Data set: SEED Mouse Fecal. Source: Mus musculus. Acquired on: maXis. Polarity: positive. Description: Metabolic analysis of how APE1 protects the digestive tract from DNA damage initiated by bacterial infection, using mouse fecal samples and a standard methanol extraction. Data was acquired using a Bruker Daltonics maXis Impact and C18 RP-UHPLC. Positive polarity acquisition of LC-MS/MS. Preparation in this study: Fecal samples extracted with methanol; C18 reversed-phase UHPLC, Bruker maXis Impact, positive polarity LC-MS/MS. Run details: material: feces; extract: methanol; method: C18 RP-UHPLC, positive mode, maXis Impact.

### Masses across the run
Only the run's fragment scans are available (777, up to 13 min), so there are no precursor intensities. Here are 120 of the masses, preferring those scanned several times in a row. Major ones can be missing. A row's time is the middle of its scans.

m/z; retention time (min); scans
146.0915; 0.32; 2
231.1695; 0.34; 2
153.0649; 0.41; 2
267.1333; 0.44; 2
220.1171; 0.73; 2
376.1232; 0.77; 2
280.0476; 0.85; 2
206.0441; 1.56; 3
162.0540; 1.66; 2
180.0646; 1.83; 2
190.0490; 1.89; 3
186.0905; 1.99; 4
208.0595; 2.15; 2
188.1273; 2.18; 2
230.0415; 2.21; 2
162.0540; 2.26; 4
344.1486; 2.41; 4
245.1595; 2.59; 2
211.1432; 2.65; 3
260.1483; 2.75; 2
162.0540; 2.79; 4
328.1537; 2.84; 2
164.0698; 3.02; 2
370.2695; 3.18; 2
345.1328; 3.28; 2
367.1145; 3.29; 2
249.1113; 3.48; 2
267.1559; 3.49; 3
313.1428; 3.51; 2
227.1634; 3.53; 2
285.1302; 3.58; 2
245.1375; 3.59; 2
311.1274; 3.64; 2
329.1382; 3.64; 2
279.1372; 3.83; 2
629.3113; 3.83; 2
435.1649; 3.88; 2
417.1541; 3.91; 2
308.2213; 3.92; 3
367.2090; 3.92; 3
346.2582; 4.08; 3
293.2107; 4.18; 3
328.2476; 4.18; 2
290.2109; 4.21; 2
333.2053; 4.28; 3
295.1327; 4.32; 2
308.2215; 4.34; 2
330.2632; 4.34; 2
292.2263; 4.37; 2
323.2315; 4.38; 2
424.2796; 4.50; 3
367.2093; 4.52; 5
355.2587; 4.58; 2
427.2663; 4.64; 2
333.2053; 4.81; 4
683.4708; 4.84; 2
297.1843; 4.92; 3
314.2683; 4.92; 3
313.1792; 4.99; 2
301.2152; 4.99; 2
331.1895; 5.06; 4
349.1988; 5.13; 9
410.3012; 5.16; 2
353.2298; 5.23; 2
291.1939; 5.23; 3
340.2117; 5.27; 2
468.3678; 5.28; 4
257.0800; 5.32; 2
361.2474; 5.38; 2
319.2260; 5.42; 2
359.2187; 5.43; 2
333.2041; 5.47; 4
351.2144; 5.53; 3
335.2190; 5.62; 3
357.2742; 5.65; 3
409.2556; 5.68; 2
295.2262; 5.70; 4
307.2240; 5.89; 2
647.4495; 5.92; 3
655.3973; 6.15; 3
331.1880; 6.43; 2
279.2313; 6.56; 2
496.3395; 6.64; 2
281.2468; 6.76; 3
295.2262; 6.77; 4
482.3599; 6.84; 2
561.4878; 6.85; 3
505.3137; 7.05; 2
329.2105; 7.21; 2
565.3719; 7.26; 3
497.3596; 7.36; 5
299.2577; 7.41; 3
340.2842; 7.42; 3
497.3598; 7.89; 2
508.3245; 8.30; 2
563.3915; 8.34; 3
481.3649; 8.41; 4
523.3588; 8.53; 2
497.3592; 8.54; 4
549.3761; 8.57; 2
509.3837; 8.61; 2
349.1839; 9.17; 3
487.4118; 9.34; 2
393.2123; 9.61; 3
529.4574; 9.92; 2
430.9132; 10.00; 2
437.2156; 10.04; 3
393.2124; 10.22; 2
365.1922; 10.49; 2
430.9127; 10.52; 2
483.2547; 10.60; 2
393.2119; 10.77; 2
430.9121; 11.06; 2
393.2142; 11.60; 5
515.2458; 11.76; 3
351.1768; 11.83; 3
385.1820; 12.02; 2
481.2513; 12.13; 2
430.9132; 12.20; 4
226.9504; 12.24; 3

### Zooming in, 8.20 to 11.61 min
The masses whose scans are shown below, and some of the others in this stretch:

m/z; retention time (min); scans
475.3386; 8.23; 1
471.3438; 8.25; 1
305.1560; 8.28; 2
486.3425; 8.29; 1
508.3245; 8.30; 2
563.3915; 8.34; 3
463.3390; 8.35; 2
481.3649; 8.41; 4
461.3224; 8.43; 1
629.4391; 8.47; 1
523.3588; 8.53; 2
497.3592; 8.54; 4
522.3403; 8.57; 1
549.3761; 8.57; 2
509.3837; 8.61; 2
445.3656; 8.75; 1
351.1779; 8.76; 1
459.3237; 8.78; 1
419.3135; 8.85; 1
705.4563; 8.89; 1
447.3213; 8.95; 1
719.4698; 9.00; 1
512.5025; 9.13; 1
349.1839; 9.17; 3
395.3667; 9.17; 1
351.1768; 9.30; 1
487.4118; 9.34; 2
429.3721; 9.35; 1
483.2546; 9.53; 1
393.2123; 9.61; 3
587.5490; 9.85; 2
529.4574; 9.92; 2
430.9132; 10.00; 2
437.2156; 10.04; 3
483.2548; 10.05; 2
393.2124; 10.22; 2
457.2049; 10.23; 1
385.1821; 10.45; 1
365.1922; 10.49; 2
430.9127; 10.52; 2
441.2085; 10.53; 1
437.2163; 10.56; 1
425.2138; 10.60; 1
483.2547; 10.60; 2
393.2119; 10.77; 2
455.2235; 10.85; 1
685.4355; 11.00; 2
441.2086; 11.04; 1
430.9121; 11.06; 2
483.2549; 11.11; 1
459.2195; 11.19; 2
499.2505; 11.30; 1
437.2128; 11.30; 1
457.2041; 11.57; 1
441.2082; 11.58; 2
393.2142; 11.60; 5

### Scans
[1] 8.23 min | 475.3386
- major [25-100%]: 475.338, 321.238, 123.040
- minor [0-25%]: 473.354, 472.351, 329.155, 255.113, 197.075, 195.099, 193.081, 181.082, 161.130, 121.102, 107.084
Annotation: Fragments with one fitting formula: 107.084 C8H11+. No formula scored well. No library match.

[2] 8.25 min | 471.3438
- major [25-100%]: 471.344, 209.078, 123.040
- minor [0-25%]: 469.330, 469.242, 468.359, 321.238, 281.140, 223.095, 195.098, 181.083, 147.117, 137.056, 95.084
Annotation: No formula scored well. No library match.

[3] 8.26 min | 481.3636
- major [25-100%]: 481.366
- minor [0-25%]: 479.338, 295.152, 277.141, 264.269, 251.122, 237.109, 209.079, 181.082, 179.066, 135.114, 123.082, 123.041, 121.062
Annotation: No formula scored well. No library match.

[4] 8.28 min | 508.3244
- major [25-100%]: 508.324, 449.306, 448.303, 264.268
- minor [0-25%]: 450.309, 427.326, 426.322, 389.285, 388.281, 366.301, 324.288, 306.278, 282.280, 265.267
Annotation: Tentatively [(2S,3S,4R)-2-acetamido-3,4-diacetyloxyoctadecyl] acetate, CCCCCCCCCCCCCCC(OC(C)=O)C(OC(C)=O)C(COC(C)=O)NC(C)=O or a related isomer (C26H47NO7, [M+Na]+).
Peak assignments:
- 508.324 C26H47NNaO7+ (precursor)
- 324.288 C20H38NO2+
- 306.278 C20H36NO+
- 264.268 C18H34N+
Structure candidates for C26H47NO7 [M+Na]+, most likely first:
- [(2S,3S,4R)-2-acetamido-3,4-diacetyloxyoctadecyl] acetate, CCCCCCCCCCCCCCC(OC(C)=O)C(OC(C)=O)C(COC(C)=O)NC(C)=O 0.33
- CC(=O)NC(COC(C)=O)C(OC(C)=O)C(CCCCCCCCCCCC(C)C)OC(C)=O (in silico) 0.07
- [(2R,3R,6S)-2-acetamido-3,6-diacetyloxyoctadecyl] acetate, CCCCCCCCCCCCC(CCC(OC(C)=O)C(COC(C)=O)NC(C)=O)OC(C)=O 0.05
- something else 0.55

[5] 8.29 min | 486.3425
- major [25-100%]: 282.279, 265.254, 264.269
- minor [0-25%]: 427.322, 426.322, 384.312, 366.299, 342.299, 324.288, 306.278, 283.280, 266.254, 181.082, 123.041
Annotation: Appears at about the same time as scan 4, and the two masses fit one molecule, C26H47NO7, as [M+Na]+ there and [M+H]+ here. So this ion is probably C26H48NO7+.

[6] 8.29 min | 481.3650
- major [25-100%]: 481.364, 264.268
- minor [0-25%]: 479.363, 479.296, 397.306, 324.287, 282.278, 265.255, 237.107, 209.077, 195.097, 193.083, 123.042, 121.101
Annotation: No formula scored well. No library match.

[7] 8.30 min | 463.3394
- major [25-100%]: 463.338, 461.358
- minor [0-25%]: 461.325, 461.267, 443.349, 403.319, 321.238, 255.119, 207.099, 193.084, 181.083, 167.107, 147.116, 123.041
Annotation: Ion formula probably C28H47O5+.

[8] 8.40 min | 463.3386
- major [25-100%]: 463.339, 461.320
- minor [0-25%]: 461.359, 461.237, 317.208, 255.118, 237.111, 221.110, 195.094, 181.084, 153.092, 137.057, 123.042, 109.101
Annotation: Fragments with one fitting formula: 109.101 C8H13+. No formula scored well. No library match.

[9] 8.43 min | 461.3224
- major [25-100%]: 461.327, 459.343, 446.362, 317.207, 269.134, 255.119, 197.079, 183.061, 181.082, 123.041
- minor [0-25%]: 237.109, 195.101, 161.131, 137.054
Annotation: No formula scored well. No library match.

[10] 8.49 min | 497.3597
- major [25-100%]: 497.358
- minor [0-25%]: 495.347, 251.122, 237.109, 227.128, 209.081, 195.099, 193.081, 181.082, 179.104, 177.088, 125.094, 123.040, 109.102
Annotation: Ion formula probably C30H50NaO4+. This scan alone may not settle the call.

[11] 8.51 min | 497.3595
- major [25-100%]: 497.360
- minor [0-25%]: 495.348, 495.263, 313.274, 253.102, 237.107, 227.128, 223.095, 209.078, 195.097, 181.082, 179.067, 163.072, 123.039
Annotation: Ion formula probably C30H50NaO4+. This scan alone may not settle the call.

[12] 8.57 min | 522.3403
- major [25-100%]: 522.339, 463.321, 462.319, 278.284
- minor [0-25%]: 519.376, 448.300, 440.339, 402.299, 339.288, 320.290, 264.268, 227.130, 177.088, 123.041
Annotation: Ion formula probably C29H48NO7+.
Peak assignments:
- 522.339 C29H48NO7+ (precursor)
- 462.319 C27H44NO5+
- 402.299 C25H40NO3+
- 339.288 C21H39O3+
- 264.268 C18H34N+
- 227.130 C15H17NO+•

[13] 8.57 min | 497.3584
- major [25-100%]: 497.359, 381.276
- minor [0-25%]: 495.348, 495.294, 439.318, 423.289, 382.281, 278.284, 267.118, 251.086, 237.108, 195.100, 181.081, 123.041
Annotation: Ion formula probably C30H50NaO4+.

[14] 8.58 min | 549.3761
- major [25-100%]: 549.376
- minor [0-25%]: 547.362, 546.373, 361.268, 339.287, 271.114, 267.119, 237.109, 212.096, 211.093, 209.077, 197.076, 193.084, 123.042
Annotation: No formula scored well. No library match.

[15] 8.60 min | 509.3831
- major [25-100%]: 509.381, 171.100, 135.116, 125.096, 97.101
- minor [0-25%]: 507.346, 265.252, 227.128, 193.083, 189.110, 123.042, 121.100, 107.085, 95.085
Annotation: Fragments with one fitting formula: 135.116 C10H15+, 125.096 C8H13O+, 121.100 C9H13+, 107.085 C8H11+, 97.101 C7H13+, 95.085 C7H11+. No formula scored well. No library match.

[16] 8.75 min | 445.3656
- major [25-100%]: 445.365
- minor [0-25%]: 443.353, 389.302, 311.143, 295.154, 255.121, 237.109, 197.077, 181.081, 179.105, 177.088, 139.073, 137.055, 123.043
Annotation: Losses from the precursor: C4H8 to 389.302. No formula scored well. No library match.

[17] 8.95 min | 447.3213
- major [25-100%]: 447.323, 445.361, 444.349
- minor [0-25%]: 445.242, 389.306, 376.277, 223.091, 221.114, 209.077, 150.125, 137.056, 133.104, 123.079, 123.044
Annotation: Fragments with one fitting formula: 123.044 C7H7O2+. No formula scored well. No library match.

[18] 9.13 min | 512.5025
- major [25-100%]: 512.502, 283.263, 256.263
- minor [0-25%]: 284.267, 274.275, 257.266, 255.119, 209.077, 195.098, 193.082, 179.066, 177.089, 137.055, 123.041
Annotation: Ion formula probably C32H66NO3+.

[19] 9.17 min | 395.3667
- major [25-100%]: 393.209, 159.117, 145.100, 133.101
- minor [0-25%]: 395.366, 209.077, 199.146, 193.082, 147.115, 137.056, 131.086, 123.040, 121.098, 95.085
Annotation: Ion formula probably C29H47+.

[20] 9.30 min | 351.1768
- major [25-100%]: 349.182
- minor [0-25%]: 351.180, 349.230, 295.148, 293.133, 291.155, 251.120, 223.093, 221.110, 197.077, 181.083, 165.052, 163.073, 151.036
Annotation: Ion formula probably C17H28NaO6+. This spectrum alone may not be enough to confirm it. Much of the strong signal is not assigned to this ion.

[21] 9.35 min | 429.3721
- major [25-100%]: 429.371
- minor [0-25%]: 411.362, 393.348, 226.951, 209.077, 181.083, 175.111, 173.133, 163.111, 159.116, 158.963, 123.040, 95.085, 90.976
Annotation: Composition C29H49O2+; not identified further.

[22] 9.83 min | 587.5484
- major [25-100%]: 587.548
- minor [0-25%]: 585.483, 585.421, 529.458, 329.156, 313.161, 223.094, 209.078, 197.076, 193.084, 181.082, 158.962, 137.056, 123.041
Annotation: Ion formula probably C36H72N2NaO2+. This ion alone may not settle the call.

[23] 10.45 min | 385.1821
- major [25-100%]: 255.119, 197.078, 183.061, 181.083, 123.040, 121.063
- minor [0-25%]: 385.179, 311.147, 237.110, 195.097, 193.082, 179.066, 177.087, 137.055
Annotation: No formula scored well. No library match.

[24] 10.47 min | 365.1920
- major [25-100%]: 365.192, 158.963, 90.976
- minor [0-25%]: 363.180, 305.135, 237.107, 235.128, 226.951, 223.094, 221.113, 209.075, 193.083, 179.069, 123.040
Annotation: Ion formula probably C18H30NaO6+. This spectrum alone may not be enough to confirm it. Much of the strong signal is not assigned to this ion.

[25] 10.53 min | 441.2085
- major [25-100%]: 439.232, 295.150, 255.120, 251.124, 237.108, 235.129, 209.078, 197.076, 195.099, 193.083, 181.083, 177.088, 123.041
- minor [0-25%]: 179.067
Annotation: C20H34NaO9+; most likely C20H34O9 as [M+Na]+. No structure assigned. This scan alone may not settle the call.
Peak assignments:
- 295.150 C14H24NaO5+
- 255.120 C11H20NaO5+
- 251.124 C12H20NaO4+
- 237.108 C11H18NaO4+
- 235.129 C12H20NaO3+
- 209.078 C9H14NaO4+
- 195.099 C9H16NaO3+
- 193.083 C9H14NaO3+
- 181.083 C8H14NaO3+
- 179.067 C8H12NaO3+
- 177.088 C9H14NaO2+
- 123.041 C5H8NaO2+

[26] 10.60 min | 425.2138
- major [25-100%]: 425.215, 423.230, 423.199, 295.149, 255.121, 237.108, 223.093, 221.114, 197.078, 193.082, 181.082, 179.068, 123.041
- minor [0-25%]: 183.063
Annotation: C20H34NaO8+; most likely C20H34O8 as [M+Na]+. No structure assigned. This scan alone may not settle the call.
Peak assignments:
- 425.215 C20H34NaO8+ (precursor)
- 295.149 C14H24NaO5+
- 255.121 C13H19O5+
- 237.108 C11H18NaO4+
- 223.093 C10H16NaO4+
- 221.114 C11H18NaO3+
- 197.078 C8H14NaO4+
- 193.082 C9H14NaO3+
- 183.063 C7H12NaO4+
- 181.082 C8H14NaO3+
- 179.068 C8H12NaO3+
- 123.041 C5H8NaO2+

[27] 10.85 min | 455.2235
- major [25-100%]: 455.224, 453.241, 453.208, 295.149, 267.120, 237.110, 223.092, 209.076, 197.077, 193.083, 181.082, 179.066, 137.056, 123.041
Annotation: C21H36NaO9+; most likely C21H36O9 as [M+Na]+. No structure assigned.
Peak assignments:
- 455.224 C21H36NaO9+ (precursor)
- 295.149 C14H24NaO5+
- 237.110 C13H17O4+
- 223.092 C10H16NaO4+
- 209.076 C9H14NaO4+
- 197.077 C8H14NaO4+
- 193.083 C9H14NaO3+
- 181.082 C8H14NaO3+
- 179.066 C8H12NaO3+
- 137.056 C6H10NaO2+
- 123.041 C5H8NaO2+

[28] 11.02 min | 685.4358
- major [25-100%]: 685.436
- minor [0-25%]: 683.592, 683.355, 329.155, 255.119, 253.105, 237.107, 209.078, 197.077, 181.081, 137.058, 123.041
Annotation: Composition C42H63NaO4P+; not identified further. This ion alone may not settle the call.

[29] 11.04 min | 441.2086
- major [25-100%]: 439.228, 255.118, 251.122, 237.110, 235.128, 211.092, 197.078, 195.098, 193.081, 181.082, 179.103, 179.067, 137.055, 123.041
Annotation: C20H34NaO9+; most likely C20H34O9 as [M+Na]+. No structure assigned. This scan alone may not settle the call.
Peak assignments:
- 255.118 C11H20NaO5+
- 237.110 C13H17O4+
- 211.092 C9H16NaO4+
- 197.078 C8H14NaO4+
- 195.098 C9H16NaO3+
- 181.082 C8H14NaO3+
- 179.103 C9H16NaO2+
- 179.067 C8H12NaO3+
- 123.041 C5H8NaO2+

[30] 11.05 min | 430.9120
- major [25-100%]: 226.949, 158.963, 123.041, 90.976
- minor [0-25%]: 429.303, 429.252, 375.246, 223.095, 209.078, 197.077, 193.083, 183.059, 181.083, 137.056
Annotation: Likely salt cluster ion. This scan alone may not settle the call.

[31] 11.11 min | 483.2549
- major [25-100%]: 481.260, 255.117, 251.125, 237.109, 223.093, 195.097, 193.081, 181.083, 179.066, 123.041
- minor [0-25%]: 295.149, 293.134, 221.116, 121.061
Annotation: Ion formula probably C23H40NaO9+. This scan alone may not settle the call.
Peak assignments:
- 295.149 C14H24NaO5+
- 293.134 C14H22NaO5+
- 251.125 C12H20NaO4+
- 237.109 C11H18NaO4+
- 223.093 C10H16NaO4+
- 221.116 C13H17O3+
- 181.083 C8H14NaO3+
- 179.066 C8H12NaO3+
- 123.041 C5H8NaO2+

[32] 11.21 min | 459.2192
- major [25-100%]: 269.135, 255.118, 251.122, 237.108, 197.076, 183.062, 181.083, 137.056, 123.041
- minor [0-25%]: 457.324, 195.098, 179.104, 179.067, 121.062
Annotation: Ion formula probably C20H36NaO10+. This ion alone may not settle the call.
Peak assignments:
- 269.135 C12H22NaO5+
- 255.118 C11H20NaO5+
- 237.108 C11H18NaO4+
- 195.098 C9H16NaO3+
- 183.062 C7H12NaO4+
- 181.083 C8H14NaO3+
- 179.104 C9H16NaO2+
- 179.067 C8H12NaO3+
- 137.056 C6H10NaO2+
- 123.041 C5H8NaO2+
- 121.062 C6H10NaO+

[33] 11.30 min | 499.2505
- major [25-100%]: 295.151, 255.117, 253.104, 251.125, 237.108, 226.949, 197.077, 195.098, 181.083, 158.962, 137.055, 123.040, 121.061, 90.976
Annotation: Ion formula probably C23H40NaO10+.
Peak assignments:
- 295.151 C16H23O5+
- 253.104 C11H18NaO5+
- 251.125 C12H20NaO4+
- 237.108 C11H18NaO4+
- 197.077 C8H14NaO4+
- 195.098 C9H16NaO3+
- 181.083 C8H14NaO3+
- 123.040 C5H8NaO2+
- 121.061 C6H10NaO+

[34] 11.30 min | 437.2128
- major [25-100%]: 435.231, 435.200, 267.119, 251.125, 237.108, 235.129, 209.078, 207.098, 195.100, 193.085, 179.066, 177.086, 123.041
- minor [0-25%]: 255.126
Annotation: Ion formula probably C21H34NaO8+. This ion alone may not settle the call.
Peak assignments:
- 267.119 C12H20NaO5+
- 251.125 C12H20NaO4+
- 237.108 C11H18NaO4+
- 235.129 C12H20NaO3+
- 209.078 C9H14NaO4+
- 207.098 C10H16NaO3+
- 195.100 C11H15O3+
- 193.085 C11H13O3+
- 123.041 C5H8NaO2+

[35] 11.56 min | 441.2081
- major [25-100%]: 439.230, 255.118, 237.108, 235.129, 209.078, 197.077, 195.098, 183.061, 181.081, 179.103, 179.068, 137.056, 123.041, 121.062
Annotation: C20H34NaO9+; most likely C20H34O9 as [M+Na]+. No structure assigned. This scan alone may not settle the call.
Peak assignments:
- 255.118 C11H20NaO5+
- 237.108 C11H18NaO4+
- 235.129 C12H20NaO3+
- 197.077 C8H14NaO4+
- 195.098 C9H16NaO3+
- 183.061 C7H12NaO4+
- 179.103 C9H16NaO2+
- 179.068 C8H12NaO3+
- 137.056 C6H10NaO2+
- 123.041 C5H8NaO2+
- 121.062 C6H10NaO+

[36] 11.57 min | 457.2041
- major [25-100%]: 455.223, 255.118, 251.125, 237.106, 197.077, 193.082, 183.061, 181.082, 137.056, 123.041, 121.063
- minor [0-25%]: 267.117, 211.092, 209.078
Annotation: No formula scored well. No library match.

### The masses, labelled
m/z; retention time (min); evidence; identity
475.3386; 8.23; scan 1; unlabelled
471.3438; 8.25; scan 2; unlabelled
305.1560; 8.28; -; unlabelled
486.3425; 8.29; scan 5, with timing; probably [M+H]+ of the molecule that gives 508.3245 (C26H47NO7)
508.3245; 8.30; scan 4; tentatively [(2S,3S,4R)-2-acetamido-3,4-diacetyloxyoctadecyl] acetate or an isomer, C26H47NO7 [M+Na]+
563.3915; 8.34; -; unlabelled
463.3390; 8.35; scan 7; tentatively C28H47O5+
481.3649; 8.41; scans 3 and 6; unlabelled
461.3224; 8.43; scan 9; unlabelled
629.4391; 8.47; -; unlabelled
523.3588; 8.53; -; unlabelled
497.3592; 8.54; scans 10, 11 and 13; tentatively C30H50NaO4+
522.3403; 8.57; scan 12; tentatively C29H48NO7+
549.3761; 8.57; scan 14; unlabelled
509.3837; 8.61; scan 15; unlabelled
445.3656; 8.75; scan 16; unlabelled
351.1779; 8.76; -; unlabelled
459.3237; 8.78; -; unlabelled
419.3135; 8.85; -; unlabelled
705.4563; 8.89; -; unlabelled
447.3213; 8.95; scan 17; unlabelled
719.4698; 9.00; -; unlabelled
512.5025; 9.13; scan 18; tentatively C32H66NO3+
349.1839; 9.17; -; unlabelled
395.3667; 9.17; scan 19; tentatively C29H47+
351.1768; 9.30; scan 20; tentatively C17H28NaO6+ (the spectrum may be mixed)
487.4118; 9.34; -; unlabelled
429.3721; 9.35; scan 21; probably C29H49O2+
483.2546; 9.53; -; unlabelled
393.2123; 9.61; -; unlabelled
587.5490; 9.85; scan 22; tentatively C36H72N2NaO2+
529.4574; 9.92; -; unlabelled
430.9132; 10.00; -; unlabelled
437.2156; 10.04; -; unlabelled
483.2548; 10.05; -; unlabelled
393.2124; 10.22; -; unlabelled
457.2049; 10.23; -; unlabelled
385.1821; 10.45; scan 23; unlabelled
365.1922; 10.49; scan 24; tentatively C18H30NaO6+ (the spectrum may be mixed)
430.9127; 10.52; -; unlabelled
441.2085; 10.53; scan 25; probably C20H34O9 [M+Na]+
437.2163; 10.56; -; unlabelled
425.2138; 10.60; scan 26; probably C20H34O8 [M+Na]+
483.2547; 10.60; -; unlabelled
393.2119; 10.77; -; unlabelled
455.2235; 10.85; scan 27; probably C21H36O9 [M+Na]+
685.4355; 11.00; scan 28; probably C42H63NaO4P+
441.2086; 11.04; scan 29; probably C20H34O9 [M+Na]+
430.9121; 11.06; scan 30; probably a salt cluster ion
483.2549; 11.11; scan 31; tentatively C23H40NaO9+
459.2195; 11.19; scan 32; tentatively C20H36NaO10+
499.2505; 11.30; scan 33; tentatively C23H40NaO10+
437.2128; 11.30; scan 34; tentatively C21H34NaO8+
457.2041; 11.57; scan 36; unlabelled
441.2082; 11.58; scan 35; probably C20H34O9 [M+Na]+
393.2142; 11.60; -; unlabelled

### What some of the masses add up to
- At 8.30 min, 2 masses probably come from one molecule, tentatively [(2S,3S,4R)-2-acetamido-3,4-diacetyloxyoctadecyl] acetate or an isomer (C26H47NO7): 508.3245 [M+Na]+ and 486.3425 [M+H]+.